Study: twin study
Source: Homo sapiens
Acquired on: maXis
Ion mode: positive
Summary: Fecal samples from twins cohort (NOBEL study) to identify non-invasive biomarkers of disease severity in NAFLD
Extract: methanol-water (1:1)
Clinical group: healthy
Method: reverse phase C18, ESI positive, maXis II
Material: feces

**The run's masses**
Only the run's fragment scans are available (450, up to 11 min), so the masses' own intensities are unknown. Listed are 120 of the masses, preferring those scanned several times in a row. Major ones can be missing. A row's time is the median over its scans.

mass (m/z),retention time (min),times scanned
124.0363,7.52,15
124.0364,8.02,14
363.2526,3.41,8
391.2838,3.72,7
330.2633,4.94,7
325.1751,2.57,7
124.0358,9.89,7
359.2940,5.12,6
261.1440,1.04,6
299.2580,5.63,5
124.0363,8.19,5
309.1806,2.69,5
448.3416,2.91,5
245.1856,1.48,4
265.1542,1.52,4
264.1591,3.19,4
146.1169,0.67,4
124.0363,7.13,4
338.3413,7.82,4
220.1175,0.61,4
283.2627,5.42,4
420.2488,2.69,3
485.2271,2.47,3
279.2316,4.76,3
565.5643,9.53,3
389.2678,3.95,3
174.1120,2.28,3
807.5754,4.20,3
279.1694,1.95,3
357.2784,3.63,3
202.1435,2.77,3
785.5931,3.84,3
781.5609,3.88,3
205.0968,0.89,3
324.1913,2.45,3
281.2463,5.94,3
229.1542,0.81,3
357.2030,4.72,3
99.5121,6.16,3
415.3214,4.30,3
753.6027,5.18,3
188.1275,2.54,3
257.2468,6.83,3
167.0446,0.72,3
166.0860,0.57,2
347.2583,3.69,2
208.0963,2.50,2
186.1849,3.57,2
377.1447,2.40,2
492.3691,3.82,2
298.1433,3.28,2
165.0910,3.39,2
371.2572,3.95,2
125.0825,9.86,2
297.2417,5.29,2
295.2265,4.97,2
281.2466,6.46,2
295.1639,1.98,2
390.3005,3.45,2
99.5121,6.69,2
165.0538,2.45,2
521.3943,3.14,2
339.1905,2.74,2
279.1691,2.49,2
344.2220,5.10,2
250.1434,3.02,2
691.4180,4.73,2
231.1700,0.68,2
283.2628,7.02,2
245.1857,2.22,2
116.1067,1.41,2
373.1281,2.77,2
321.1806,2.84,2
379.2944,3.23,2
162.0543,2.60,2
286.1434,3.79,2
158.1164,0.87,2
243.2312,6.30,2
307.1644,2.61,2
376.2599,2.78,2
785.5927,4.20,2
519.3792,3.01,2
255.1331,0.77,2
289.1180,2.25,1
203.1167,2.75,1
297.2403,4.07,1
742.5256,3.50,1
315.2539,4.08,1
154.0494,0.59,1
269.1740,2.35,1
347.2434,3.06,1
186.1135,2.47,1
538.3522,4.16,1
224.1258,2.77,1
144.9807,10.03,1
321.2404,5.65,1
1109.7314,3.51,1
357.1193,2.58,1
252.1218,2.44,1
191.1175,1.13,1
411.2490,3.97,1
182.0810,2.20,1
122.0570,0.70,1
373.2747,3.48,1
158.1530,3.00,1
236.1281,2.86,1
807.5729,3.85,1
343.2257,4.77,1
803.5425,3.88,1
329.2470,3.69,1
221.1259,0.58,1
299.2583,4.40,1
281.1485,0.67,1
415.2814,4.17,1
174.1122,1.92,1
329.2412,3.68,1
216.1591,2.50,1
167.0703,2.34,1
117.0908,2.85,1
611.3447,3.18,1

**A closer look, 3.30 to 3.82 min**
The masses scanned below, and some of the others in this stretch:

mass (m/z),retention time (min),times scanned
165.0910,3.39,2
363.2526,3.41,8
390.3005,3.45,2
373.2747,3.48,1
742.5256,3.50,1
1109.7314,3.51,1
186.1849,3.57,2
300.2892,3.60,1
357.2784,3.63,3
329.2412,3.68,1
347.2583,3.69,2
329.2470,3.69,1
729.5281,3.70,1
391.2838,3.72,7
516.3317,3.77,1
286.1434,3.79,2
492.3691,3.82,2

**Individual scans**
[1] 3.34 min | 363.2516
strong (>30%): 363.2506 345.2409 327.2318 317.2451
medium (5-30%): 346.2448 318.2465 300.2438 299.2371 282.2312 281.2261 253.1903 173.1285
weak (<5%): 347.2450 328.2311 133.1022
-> Ion C22H35O4+, likely [M+H]+ of C22H34O4; structure open.
Peak formulas, by exact mass:
- 281.2261: C21H29+
- 299.2371: C21H31O+ (loss of CH2O2 + H2O)
- 300.2438: C21H32O+•
- 317.2451: C21H33O2+ (loss of CH2O2)
- 327.2318: C22H31O2+ (loss of 2 H2O)
- 345.2409: C22H33O3+ (loss of H2O)
- 363.2506: precursor

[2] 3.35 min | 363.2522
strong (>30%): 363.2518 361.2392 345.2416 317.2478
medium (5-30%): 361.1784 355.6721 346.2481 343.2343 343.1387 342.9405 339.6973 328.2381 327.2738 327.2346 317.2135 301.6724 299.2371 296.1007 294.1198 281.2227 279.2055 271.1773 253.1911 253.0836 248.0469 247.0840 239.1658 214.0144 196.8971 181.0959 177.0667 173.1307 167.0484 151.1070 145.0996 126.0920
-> Ion C22H35O4+, likely [M+H]+ of C22H34O4; structure open.
Peak formulas, by exact mass:
- 167.0484: C12H7O+
- 299.2371: C21H31O+ (loss of CH2O2 + H2O)
- 317.2478: C21H33O2+ (loss of CH2O2)
- 345.2416: C22H33O3+ (loss of H2O)
- 346.2481: C22H34O3+•
- 363.2518: precursor

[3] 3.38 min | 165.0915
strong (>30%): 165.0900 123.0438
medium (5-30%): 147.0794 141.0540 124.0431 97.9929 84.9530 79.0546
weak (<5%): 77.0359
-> Ion C10H13O2+, likely [M+H]+ of C10H12O2; structure open. This scan alone may not settle the call.
Chance of each structure for C10H12O2 [M+H]+:
- 4-(4-Hydroxyphenyl)butan-2-one, CC(=O)CCc1ccc(O)cc1 0.27
- 4-Isopropylbenzoic acid, CC(C)c1ccc(C(=O)O)cc1 0.04
- 2-[(E)-but-2-en-2-yl]benzene-1,4-diol, CC=C(C)c1cc(O)ccc1O 0.03
- none of these 0.66
Peak formulas, by exact mass:
- 79.0546: C6H7+ (loss of C4H6O2)
- 123.0438: C7H7O2+ (loss of C3H6)
- 147.0794: C10H11O+ (loss of H2O)
- 165.0900: precursor

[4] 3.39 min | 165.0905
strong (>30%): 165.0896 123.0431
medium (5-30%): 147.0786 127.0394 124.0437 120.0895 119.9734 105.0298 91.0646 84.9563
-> Ion C10H13O2+, likely [M+H]+ of C10H12O2; structure open.

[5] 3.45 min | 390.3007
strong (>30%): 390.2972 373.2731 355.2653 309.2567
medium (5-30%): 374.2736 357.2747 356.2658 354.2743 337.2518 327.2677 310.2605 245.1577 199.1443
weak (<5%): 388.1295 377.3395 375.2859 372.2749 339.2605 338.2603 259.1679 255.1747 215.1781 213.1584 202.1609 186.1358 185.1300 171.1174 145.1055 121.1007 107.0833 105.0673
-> Ion formula C24H40NO3+; adduct and structure open. This scan alone may not settle the call.

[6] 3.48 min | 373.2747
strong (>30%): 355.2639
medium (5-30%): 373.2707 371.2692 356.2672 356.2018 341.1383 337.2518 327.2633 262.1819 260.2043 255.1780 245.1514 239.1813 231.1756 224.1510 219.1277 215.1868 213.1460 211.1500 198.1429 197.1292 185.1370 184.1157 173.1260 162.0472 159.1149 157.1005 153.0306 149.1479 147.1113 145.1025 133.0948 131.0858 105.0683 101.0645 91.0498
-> Ion formula C24H37O3+; adduct and structure open. Class: Steroids and steroid derivatives.
Peak formulas, by exact mass:
- 131.0858: C10H11+
- 157.1005: C12H13+
- 245.1514: C16H21O2+ (loss of C8H16O)
- 337.2518: C24H33O+ (loss of 2 H2O)
- 355.2639: C24H35O2+ (loss of H2O)

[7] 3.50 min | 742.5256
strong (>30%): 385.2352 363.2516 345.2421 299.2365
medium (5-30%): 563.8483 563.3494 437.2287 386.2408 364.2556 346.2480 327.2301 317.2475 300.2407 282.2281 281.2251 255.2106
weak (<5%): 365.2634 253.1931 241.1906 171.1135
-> Tentative composition C44H72NO8+. Another ion of the same compound would help confirm this.
Peak formulas, by exact mass:
- 253.1931: C19H25+
- 255.2106: C19H27+
- 281.2251: C21H29+
- 299.2365: C21H31O+
- 317.2475: C21H33O2+
- 327.2301: C22H31O2+
- 345.2421: C22H33O3+
- 363.2516: C22H35O4+
- 385.2352: C24H33O4+

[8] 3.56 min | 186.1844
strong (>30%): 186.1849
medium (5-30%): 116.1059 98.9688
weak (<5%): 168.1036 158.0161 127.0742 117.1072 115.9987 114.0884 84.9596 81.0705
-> Ion C11H24NO+, likely [M+H]+ of C11H23NO; structure open.

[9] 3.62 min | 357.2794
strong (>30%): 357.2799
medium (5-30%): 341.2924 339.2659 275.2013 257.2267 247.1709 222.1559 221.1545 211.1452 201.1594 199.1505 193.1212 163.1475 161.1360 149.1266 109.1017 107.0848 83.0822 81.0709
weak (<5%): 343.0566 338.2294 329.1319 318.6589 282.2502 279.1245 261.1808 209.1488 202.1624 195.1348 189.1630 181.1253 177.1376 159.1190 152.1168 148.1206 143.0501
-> Ion formula C24H37O2+; adduct and structure open.

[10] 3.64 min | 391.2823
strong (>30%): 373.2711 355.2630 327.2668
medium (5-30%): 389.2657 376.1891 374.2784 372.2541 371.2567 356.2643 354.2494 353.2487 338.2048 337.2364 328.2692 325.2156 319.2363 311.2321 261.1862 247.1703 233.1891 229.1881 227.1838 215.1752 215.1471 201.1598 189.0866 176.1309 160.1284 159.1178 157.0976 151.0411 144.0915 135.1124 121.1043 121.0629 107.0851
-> Ion formula C24H39O4+; adduct and structure open.
Peak formulas, by exact mass:
- 107.0851: C8H11+
- 233.1891: C16H25O+ (loss of C8H14O3)
- 325.2156: C22H29O2+
- 327.2668: C23H35O+ (loss of CH2O2 + H2O)
- 337.2364: C20H33O4+ (loss of C4H6)
- 355.2630: C24H35O2+ (loss of 2 H2O)
- 373.2711: C24H37O3+ (loss of H2O)
- 374.2784: C24H38O3+•

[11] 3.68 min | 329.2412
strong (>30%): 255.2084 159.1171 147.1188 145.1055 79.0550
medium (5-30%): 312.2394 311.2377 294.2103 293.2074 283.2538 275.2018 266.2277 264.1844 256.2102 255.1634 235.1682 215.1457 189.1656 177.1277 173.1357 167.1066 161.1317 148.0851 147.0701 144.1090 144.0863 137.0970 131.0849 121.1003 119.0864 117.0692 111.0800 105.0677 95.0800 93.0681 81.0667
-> By mass alone: 121.1003 C9H13+, 117.0692 C9H9+. Formula: undetermined. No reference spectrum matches.

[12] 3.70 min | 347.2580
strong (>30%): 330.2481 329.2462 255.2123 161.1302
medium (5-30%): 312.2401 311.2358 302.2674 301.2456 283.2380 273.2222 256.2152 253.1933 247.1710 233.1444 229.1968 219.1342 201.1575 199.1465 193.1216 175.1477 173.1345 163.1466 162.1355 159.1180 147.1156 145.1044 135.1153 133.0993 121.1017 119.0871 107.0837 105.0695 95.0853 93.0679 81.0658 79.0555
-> Ion formula C22H35O3+; adduct and structure open. This scan alone may not settle the call.

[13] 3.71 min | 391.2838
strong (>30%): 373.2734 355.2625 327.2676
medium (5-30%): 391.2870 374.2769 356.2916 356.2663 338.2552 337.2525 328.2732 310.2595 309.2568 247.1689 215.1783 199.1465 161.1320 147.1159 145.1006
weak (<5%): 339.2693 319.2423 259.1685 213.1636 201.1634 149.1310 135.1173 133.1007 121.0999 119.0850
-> [M+H]+ of C24H38O4; best candidate, uncertain: 12-Ketolithocholic acid, CC(CCC(=O)O)C1CCC2C3CCC4CC(O)CCC4(C)C3CC(=O)C12C.
Chance of each structure for C24H38O4 [M+H]+:
- 12-Ketolithocholic acid, CC(CCC(=O)O)C1CCC2C3CCC4CC(O)CCC4(C)C3CC(=O)C12C 0.58
- CC(CCC(=O)O)C1CCC2C3CCC4CCCCC4(C)C3C(=O)C(O)C12C 0.07
- 3beta-Hydroxy-11-oxo-5beta-cholan-24-oic Acid, CC(CCC(=O)O)C1CCC2C3CCC4CC(O)CCC4(C)C3C(=O)CC12C 0.04
- 3a,7k-chenodeoxy-cholic-acid, CC(CCC(=O)O)C1CCC2C3C(=O)CC4CC(O)CCC4(C)C3CCC12C 0.04
- 7beta-Hydroxy-12-oxo-5beta-cholan-24-oic Acid, CC(CCC(=O)O)C1CCC2C3C(O)CC4CCCCC4(C)C3CC(=O)C12C 0.04
- none of these 0.23
Peak formulas, by exact mass:
- 119.0850: C9H11+
- 121.0999: C9H13+
- 133.1007: C10H13+
- 135.1173: C10H15+
- 145.1006: C11H13+
- 147.1159: C11H15+
- 149.1310: C11H17+
- 161.1320: C12H17+
- 199.1465: C15H19+ (loss of C9H20O4)
- 201.1634: C15H21+ (loss of C9H18O4)
- 213.1636: C16H21+ (loss of C8H18O4)
- 215.1783: C16H23+ (loss of C8H16O4)
- 247.1689: C16H23O2+ (loss of C8H16O2)
- 259.1685: C17H23O2+ (loss of C7H16O2)
- 309.2568: C23H33+
- 319.2423: C24H31+
- 327.2676: C23H35O+ (loss of CH2O2 + H2O)
- 337.2525: C24H33O+ (loss of 3 H2O)
- 355.2625: C24H35O2+ (loss of 2 H2O)
- 373.2734: C24H37O3+ (loss of H2O)
- 391.2870: precursor

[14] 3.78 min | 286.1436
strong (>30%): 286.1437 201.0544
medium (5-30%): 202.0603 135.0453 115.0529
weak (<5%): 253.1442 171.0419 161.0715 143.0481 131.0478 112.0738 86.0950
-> Ion formula C17H20NO3+; adduct and structure open. Class: Benzodioxoles.
Peak formulas, by exact mass:
- 115.0529: C9H7+ (loss of C8H13NO3)
- 131.0478: C9H7O+ (loss of C8H13NO2)
- 143.0481: C10H7O+ (loss of C7H13NO2)
- 201.0544: C12H9O3+ (loss of C5H11N)
- 286.1437: precursor

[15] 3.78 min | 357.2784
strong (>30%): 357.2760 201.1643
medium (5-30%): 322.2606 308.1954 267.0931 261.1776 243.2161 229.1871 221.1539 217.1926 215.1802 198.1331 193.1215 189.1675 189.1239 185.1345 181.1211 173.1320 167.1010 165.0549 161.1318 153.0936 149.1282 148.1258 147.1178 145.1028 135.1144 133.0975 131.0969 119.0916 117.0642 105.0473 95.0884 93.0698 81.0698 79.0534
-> Ion formula C24H37O2+; adduct and structure open.

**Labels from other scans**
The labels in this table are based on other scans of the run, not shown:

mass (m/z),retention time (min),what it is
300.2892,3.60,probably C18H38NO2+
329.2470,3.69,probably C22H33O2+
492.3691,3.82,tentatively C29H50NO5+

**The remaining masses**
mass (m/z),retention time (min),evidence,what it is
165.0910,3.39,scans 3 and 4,probably C10H12O2 [M+H]+
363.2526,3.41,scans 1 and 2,probably C22H34O4 [M+H]+
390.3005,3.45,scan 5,probably C24H40NO3+
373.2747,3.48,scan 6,C24H37O3+
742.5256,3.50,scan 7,tentatively C44H72NO8+
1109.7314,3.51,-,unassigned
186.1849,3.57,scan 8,probably C11H23NO [M+H]+
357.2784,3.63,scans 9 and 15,probably C24H37O2+
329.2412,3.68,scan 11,unassigned
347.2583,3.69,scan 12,probably C22H35O3+
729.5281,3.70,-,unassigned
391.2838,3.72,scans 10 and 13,"tentatively 12-Ketolithocholic acid, C24H38O4 [M+H]+"
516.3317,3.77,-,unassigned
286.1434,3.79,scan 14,C17H20NO3+